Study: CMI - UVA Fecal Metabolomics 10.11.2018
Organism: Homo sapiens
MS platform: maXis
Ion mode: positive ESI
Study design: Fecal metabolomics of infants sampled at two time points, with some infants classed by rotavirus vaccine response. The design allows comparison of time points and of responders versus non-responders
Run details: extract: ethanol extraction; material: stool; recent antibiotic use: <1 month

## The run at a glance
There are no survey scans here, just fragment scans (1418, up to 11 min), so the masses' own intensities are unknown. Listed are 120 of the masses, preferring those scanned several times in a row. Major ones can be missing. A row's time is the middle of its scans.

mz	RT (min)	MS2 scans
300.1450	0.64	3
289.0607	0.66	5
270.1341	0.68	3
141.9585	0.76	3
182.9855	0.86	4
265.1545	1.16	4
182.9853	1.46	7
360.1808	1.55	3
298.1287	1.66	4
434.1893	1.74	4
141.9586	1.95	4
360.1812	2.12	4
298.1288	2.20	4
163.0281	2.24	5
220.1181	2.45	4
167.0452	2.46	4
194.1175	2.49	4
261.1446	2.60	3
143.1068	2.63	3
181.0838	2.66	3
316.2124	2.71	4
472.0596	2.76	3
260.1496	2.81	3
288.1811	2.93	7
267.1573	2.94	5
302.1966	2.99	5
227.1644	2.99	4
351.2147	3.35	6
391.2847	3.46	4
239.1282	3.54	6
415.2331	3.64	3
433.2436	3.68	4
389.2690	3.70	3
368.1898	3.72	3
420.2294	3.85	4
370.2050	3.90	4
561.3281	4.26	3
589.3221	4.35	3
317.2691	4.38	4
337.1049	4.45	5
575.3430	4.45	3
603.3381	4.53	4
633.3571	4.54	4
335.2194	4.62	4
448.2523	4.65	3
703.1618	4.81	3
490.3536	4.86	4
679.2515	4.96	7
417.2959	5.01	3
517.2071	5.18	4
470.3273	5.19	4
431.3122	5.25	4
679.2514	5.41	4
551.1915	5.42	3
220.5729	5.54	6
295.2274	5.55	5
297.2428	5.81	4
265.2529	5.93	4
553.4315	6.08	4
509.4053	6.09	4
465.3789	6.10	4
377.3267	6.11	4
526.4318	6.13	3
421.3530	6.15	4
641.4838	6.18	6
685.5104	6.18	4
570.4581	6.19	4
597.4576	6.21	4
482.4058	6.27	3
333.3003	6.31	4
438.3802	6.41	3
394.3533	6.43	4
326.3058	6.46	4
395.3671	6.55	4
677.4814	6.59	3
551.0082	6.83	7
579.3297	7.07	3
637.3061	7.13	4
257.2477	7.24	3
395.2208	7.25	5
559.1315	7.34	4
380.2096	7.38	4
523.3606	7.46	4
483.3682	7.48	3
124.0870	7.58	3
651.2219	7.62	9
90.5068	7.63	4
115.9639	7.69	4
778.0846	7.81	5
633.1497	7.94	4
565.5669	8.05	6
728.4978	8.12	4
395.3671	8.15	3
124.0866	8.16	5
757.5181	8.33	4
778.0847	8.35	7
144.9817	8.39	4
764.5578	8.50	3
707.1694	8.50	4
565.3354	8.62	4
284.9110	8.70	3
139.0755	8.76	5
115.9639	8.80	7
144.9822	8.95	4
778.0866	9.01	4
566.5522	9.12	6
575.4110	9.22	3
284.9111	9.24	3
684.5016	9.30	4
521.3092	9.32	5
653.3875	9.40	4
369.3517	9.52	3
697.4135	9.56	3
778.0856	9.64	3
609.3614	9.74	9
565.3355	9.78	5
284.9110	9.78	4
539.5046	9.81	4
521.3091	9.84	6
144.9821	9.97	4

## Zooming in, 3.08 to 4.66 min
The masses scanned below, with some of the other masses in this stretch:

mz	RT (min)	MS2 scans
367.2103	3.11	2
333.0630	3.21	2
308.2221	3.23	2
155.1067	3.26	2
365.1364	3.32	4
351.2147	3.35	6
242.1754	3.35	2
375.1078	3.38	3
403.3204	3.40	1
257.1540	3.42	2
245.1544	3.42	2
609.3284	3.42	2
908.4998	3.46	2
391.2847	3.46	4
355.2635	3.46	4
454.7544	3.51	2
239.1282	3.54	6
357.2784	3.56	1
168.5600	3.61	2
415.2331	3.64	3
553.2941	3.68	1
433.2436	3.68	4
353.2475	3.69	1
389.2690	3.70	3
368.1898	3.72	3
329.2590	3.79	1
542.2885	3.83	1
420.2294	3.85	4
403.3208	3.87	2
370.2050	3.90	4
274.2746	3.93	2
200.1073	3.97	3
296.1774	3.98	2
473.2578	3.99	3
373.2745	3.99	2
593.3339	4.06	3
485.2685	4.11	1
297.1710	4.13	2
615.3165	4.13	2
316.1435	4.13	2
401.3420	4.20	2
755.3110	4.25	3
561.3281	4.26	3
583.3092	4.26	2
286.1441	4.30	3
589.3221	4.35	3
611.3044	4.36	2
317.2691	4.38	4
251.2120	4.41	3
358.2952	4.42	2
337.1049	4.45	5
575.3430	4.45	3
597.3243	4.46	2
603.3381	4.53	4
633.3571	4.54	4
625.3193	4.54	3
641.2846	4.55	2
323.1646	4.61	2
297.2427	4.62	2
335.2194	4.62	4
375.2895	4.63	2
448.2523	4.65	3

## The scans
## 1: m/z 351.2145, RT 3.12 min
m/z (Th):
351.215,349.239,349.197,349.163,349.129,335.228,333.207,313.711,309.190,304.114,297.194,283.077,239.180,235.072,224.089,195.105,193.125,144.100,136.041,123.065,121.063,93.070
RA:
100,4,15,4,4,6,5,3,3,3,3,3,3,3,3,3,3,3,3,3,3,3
Best ion formula, uncertain: C18H32NaO5+. A better scan would help confirm this.

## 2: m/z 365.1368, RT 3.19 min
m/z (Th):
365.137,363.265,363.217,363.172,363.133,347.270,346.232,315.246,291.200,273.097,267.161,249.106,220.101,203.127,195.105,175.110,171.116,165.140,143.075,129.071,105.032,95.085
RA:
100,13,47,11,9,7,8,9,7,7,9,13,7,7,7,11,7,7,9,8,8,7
Best ion formula, uncertain: C20H22NaO5+. A better scan would help confirm this.

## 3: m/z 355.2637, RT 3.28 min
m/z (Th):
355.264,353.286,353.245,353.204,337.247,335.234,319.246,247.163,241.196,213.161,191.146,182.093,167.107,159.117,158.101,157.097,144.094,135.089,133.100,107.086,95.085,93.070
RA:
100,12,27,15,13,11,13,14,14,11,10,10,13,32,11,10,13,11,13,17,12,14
Best ion formula, uncertain: C24H35O2+. Possibly formed in the source.

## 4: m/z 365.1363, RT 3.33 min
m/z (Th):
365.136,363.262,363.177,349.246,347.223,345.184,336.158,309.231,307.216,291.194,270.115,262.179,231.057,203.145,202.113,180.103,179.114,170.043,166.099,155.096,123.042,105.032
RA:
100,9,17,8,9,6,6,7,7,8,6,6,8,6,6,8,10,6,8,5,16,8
Best ion formula, uncertain: C20H22NaO5+. A better scan would help confirm this.

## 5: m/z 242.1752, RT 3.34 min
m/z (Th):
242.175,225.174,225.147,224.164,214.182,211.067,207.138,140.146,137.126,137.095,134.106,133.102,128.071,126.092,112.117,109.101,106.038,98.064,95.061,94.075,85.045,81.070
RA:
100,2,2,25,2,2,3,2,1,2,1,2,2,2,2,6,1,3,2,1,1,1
Ion formula C13H24NO3+; adduct and structure open. Estimated probability 0.98.
Peak assignments: 242.175 C13H24NO3+ precursor; 224.164 C13H22NO2+ loss of H2O; 207.138 C13H19O2+ loss of H2O + NH3; 128.071 C6H10NO2+; 126.092 C7H12NO+; 109.101 C8H13+; 81.070 C6H9+

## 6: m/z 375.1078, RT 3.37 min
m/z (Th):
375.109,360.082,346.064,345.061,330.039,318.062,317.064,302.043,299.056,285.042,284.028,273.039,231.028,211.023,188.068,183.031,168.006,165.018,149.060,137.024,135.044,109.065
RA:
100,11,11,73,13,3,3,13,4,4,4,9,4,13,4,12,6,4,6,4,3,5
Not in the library, but it fragments like 3'-Demethylnobiletin (COc1ccc(-c2cc(=O)c3c(OC)c(OC)c(OC)c(OC)c3o2)cc1O) offset by -14.0157 = -CH2. (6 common, 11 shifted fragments) Likely C19H18O8, observed as [M+H]+. Treat the relationship as a lead only.
Peak assignments: 375.109 C19H19O8+ precursor; 345.061 C17H13O8+ loss of C2H6; 302.043 C15H10O7+•; 273.039 C14H9O6+; 231.028 C12H7O5+; 211.023 C9H7O6+; 165.018 C8H5O4+; 149.060 C9H9O2+; 137.024 C7H5O3+; 135.044 C8H7O2+

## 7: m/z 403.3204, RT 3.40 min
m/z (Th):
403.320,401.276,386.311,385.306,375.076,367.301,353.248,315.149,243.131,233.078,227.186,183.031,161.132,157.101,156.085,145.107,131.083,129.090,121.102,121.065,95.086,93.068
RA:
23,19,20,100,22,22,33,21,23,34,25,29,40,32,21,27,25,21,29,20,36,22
Best ion formula, uncertain: C26H43O3+. Much of the strong signal is not assigned to this ion.

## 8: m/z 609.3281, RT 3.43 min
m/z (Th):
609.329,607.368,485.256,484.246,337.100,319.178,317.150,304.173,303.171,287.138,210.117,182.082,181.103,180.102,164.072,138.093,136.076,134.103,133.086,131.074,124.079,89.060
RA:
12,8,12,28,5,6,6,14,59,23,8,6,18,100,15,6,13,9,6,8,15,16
Best ion formula, uncertain: C33H45N4O7+. Estimated probability 0.80.
Peak assignments: 609.329 C33H45N4O7+ precursor; 485.256 C31H35NO4+•; 317.150 C17H21N2O4+; 303.171 C17H23N2O3+; 180.102 C10H14NO2+; 136.076 C8H10NO+

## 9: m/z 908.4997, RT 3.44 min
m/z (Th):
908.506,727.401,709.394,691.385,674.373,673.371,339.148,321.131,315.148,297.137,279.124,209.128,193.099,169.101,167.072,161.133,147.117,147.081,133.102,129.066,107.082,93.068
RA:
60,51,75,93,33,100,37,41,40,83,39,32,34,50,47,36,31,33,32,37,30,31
Ion formula C47H74NO16+; adduct and structure open.

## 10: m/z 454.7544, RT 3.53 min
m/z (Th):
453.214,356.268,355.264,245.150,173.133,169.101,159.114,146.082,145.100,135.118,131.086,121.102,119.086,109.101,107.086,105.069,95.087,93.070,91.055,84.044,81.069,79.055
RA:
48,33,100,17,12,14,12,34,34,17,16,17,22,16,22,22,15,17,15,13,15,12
Fragments with one fitting formula: 173.133 C13H17+, 169.101 C13H13+, 131.086 C10H11+, 119.086 C9H11+, 109.101 C8H13+, 107.086 C8H11+, 93.070 C7H9+, 91.055 C7H7+, 84.044 C4H6NO+. No confident formula. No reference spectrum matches.

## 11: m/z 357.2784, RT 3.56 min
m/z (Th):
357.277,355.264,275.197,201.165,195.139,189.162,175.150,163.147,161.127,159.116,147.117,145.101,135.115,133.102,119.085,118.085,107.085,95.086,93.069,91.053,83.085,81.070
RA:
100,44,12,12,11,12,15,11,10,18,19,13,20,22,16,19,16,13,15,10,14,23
Ion formula C24H37O2+; adduct and structure open.

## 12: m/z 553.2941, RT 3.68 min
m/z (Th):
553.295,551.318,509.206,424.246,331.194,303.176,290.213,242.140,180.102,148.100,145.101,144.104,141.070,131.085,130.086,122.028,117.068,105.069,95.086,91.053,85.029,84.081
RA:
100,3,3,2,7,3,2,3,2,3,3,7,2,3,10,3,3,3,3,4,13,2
Fragments with one fitting formula: 145.101 C11H13+, 141.070 C11H9+, 131.085 C10H11+, 130.086 C6H12NO2+, 85.029 C4H5O2+, 84.081 C5H10N+. No confident formula. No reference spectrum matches.

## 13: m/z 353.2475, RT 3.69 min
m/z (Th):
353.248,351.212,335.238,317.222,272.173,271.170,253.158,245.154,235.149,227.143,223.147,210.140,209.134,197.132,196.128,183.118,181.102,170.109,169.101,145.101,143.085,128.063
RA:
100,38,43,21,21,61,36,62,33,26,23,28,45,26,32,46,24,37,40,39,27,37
Ion formula C24H33O2+; adduct and structure open. Estimated probability 1.00.
Peak assignments: 353.248 C24H33O2+ precursor; 335.238 C24H31O+ loss of H2O; 271.170 C18H23O2+ loss of C6H10; 253.158 C18H21O+; 245.154 C16H21O2+; 235.149 C18H19+; 227.143 C16H19O+; 210.140 C16H18+•; 197.132 C15H17+; 183.118 C14H15+; 181.102 C14H13+; 170.109 C13H14+•; 169.101 C13H13+; 145.101 C11H13+; 143.085 C11H11+; 128.063 C10H8+•

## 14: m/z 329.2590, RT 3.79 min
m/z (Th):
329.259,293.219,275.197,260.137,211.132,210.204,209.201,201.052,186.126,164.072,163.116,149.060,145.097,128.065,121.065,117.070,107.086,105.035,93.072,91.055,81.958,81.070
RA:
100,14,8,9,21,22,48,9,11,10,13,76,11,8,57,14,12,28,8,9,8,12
Fragments with one fitting formula: 121.065 C8H9O+, 117.070 C9H9+, 81.070 C6H9+. No confident formula. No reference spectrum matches.

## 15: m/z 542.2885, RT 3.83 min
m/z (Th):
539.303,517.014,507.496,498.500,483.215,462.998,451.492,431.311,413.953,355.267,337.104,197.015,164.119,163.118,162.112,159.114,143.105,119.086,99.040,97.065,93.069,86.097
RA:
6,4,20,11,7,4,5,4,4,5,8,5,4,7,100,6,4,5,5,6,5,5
Fragments with one fitting formula: 97.065 C6H9O+, 93.069 C7H9+. No confident formula. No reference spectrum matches.

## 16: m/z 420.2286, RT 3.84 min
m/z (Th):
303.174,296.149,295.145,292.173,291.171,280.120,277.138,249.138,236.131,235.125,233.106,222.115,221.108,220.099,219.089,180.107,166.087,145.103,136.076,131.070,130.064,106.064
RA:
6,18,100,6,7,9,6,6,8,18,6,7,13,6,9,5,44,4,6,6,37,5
Best ion formula, uncertain: C25H30N3O3+. Estimated probability 0.61.
Peak assignments: 303.174 C22H23O+; 295.145 C18H19N2O2+; 291.171 C16H23N2O3+; 166.087 C9H12NO2+; 136.076 C8H10NO+

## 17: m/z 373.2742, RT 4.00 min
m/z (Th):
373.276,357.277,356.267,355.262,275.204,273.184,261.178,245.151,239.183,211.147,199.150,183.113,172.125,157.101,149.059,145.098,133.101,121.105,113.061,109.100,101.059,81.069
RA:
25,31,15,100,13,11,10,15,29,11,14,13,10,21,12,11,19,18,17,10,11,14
Ion formula C24H37O3+; adduct and structure open. Estimated probability 0.99. Class: Steroids and steroid derivatives.
Peak assignments: 373.276 C24H37O3+ precursor; 355.262 C24H35O2+ loss of H2O; 273.184 C18H25O2+; 172.125 C13H16+•; 157.101 C12H13+; 149.059 C9H9O2+; 133.101 C10H13+; 109.100 C8H13+; 101.059 C5H9O2+; 81.069 C6H9+

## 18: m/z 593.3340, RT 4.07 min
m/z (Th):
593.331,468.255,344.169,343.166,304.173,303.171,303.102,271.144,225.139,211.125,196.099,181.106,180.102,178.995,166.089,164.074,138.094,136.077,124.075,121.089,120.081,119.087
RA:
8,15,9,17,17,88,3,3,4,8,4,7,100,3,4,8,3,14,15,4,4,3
[M+H]+ of C33H44N4O6; best candidate, uncertain: Urobilinogen, CCC1=C(C)C(Cc2[nH]c(Cc3[nH]c(CC4NC(=O)C(C)=C4CC)c(C)c3CCC(=O)O)c(CCC(=O)O)c2C)NC1=O. Estimated probability 0.69. Class: Tetrapyrroles and derivatives.
Peak assignments: 593.331 C33H45N4O6+ precursor; 468.255 C31H34NO3+; 343.166 C19H23N2O4+; 303.171 C17H23N2O3+; 180.102 C10H14NO2+; 124.075 C7H10NO+; 120.081 C8H10N+
Candidates for C33H44N4O6 [M+H]+, with the chance of each: Urobilinogen, CCC1=C(C)C(Cc2[nH]c(Cc3[nH]c(CC4NC(=O)C(C)=C4CC)c(C)c3CCC(=O)O)c(CCC(=O)O)c2C)NC1=O, p=69%; CCC1=C(C)C(Cc2[nH]c(Cc3[nH]c(CC4NC(=O)C(CC)=C4C)c(C)c3CCC(=O)O)c(CCC(=O)O)c2C)NC1=O, p=6%; none of these, p=25%

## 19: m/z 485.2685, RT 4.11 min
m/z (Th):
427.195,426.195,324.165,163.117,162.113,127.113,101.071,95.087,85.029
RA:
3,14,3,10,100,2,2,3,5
Losses from the precursor: C3H9N to 426.195. Fragments with one fitting formula: 162.113 C7H16NO3+. No confident formula. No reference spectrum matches.

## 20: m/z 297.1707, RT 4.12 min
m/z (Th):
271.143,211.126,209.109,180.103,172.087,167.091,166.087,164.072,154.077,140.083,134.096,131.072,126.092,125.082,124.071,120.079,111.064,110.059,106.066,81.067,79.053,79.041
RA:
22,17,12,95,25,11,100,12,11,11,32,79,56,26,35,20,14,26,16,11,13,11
Fragments with one fitting formula: 125.082 C5H9N4+. No confident formula. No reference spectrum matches.

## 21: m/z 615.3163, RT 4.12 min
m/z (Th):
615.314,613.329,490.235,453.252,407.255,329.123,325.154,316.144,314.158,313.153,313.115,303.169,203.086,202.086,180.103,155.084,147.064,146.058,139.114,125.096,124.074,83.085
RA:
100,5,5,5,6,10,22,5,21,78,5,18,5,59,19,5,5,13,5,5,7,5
Comes out with scan 18, and together they fit one molecule, C33H44N4O6, as [M+H]+ there and [M+Na]+ here. [M+Na]+ of C33H44N4O6; best candidate, uncertain: Urobilinogen, CCC1=C(C)C(Cc2[nH]c(Cc3[nH]c(CC4NC(=O)C(C)=C4CC)c(C)c3CCC(=O)O)c(CCC(=O)O)c2C)NC1=O. Estimated probability 0.61.
Peak assignments: 615.314 C33H44N4NaO6+ precursor; 329.123 C14H18N4NaO4+; 325.154 C19H21N2O3+; 316.144 C20H18N3O+; 313.153 C16H22N2NaO3+; 303.169 C15H24N2NaO3+; 202.086 C12H12NO2+; 180.103 C10H14NO2+; 146.058 C7H9NNaO+; 125.096 C8H13O+; 83.085 C6H11+
Candidates for C33H44N4O6 [M+Na]+, with the chance of each: Urobilinogen, CCC1=C(C)C(Cc2[nH]c(Cc3[nH]c(CC4NC(=O)C(C)=C4CC)c(C)c3CCC(=O)O)c(CCC(=O)O)c2C)NC1=O, p=61%; CCC1=C(C)C(Cc2[nH]c(Cc3[nH]c(CC4NC(=O)C(CC)=C4C)c(C)c3CCC(=O)O)c(CCC(=O)O)c2C)NC1=O, p=9%; none of these, p=30%

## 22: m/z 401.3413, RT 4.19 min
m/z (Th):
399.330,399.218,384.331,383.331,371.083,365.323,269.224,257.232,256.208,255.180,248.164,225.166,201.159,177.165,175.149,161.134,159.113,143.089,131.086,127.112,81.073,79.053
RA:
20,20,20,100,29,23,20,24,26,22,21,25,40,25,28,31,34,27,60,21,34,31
Ion formula C27H45O2+; adduct and structure open. Much of the strong signal is not assigned to this ion.

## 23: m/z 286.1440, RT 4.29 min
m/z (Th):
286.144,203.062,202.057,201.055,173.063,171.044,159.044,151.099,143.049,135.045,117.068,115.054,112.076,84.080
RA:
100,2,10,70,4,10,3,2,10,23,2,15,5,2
[M+H]+ of Piperine (C17H19NO3); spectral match. O=C(C=CC=Cc1ccc2c(c1)OCO2)N1CCCCC1.
Peak assignments: 286.144 C17H20NO3+ precursor; 201.055 C12H9O3+ loss of C5H11N; 171.044 C11H7O2+; 159.044 C10H7O2+; 143.049 C10H7O+; 135.045 C8H7O2+; 115.054 C9H7+; 112.076 C6H10NO+; 84.080 C5H10N+ tetrahydropyridinium (piperidine type)

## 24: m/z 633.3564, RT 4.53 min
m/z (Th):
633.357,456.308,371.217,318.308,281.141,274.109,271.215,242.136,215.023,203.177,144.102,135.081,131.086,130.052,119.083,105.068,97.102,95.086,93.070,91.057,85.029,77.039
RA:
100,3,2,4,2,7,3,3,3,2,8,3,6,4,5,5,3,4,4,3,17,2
Fragments with one fitting formula: 144.102 C7H14NO2+, 131.086 C10H11+, 95.086 C7H11+, 93.070 C7H9+, 85.029 C4H5O2+. No confident formula. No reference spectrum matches.

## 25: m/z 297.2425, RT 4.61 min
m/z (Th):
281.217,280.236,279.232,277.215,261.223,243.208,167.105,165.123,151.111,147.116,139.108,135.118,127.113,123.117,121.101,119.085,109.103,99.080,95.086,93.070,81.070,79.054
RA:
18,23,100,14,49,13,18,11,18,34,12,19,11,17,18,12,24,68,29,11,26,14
Ion formula C18H33O3+; adduct and structure open. Estimated probability 1.00.
Peak assignments: 279.232 C18H31O2+ loss of H2O; 147.116 C11H15+; 135.118 C10H15+; 123.117 C9H15+; 121.101 C9H13+; 119.085 C9H11+; 99.080 C6H11O+; 95.086 C7H11+; 93.070 C7H9+; 81.070 C6H9+; 79.054 C6H7+

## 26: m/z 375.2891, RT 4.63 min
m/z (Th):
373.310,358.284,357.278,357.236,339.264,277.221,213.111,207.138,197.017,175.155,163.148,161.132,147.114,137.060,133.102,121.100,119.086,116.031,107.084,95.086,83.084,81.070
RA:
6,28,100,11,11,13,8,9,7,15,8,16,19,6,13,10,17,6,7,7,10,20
Ion formula C24H39O3+; adduct and structure open. Estimated probability 0.99.
Peak assignments: 357.278 C24H37O2+ loss of H2O; 207.138 C13H19O2+; 163.148 C12H19+; 161.132 C12H17+; 137.060 C8H9O2+; 133.102 C10H13+; 121.100 C9H13+; 119.086 C9H11+; 95.086 C7H11+; 81.070 C6H9+

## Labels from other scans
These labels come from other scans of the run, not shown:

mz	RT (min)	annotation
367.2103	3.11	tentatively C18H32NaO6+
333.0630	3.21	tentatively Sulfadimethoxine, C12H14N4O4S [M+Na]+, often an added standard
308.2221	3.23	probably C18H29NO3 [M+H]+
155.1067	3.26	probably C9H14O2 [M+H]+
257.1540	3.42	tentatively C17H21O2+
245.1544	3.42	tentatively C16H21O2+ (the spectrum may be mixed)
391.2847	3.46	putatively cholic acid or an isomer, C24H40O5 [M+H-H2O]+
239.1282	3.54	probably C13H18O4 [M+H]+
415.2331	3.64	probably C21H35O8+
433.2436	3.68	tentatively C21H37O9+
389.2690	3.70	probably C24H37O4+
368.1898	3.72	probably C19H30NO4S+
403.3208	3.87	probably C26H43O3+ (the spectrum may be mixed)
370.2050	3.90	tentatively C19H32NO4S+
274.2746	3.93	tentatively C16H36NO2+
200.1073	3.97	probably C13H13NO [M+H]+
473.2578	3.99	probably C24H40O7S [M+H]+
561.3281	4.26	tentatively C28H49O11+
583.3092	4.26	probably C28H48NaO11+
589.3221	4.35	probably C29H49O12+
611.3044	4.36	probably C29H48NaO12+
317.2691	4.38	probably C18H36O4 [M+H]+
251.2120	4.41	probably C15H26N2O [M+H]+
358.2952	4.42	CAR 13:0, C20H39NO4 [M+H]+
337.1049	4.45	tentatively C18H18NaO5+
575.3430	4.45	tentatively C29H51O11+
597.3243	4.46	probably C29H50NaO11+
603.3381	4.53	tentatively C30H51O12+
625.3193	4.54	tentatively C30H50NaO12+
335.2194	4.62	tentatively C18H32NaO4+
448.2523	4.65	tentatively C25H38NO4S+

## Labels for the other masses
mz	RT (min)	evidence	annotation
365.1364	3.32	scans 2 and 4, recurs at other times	tentatively C20H22NaO5+ (perhaps background, or a peak's tail)
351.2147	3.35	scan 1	tentatively C18H32NaO5+
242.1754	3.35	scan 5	C13H24NO3+
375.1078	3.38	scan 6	probably C19H18O8 [M+H]+
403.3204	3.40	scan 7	tentatively C26H43O3+ (the spectrum may be mixed)
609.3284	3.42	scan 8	tentatively C33H45N4O7+
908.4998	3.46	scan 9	probably C47H74NO16+
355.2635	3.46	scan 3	tentatively C24H35O2+
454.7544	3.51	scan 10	not assigned
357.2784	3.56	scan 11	probably C24H37O2+
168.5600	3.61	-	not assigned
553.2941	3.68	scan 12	not assigned
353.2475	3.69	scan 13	C24H33O2+
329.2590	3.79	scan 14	not assigned
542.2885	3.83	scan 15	not assigned
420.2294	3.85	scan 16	tentatively C25H30N3O3+
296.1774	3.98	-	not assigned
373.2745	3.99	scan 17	C24H37O3+
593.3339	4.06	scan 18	tentatively Urobilinogen, C33H44N4O6 [M+H]+
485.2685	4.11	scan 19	not assigned
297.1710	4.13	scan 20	not assigned
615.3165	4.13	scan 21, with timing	probably [M+Na]+ of the molecule that gives 593.3339 (tentatively Urobilinogen)
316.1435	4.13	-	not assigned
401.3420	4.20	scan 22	probably C27H45O2+ (the spectrum may be mixed)
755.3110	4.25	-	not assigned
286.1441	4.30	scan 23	putatively Piperine, C17H19NO3 [M+H]+
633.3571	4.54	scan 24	not assigned
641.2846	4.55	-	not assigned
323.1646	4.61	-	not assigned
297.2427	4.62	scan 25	C18H33O3+
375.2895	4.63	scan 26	C24H39O3+

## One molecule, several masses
- At 4.06 min, 2 masses probably come from one molecule, tentatively Urobilinogen (C33H44N4O6): 593.3339 [M+H]+ and 615.3165 [M+Na]+.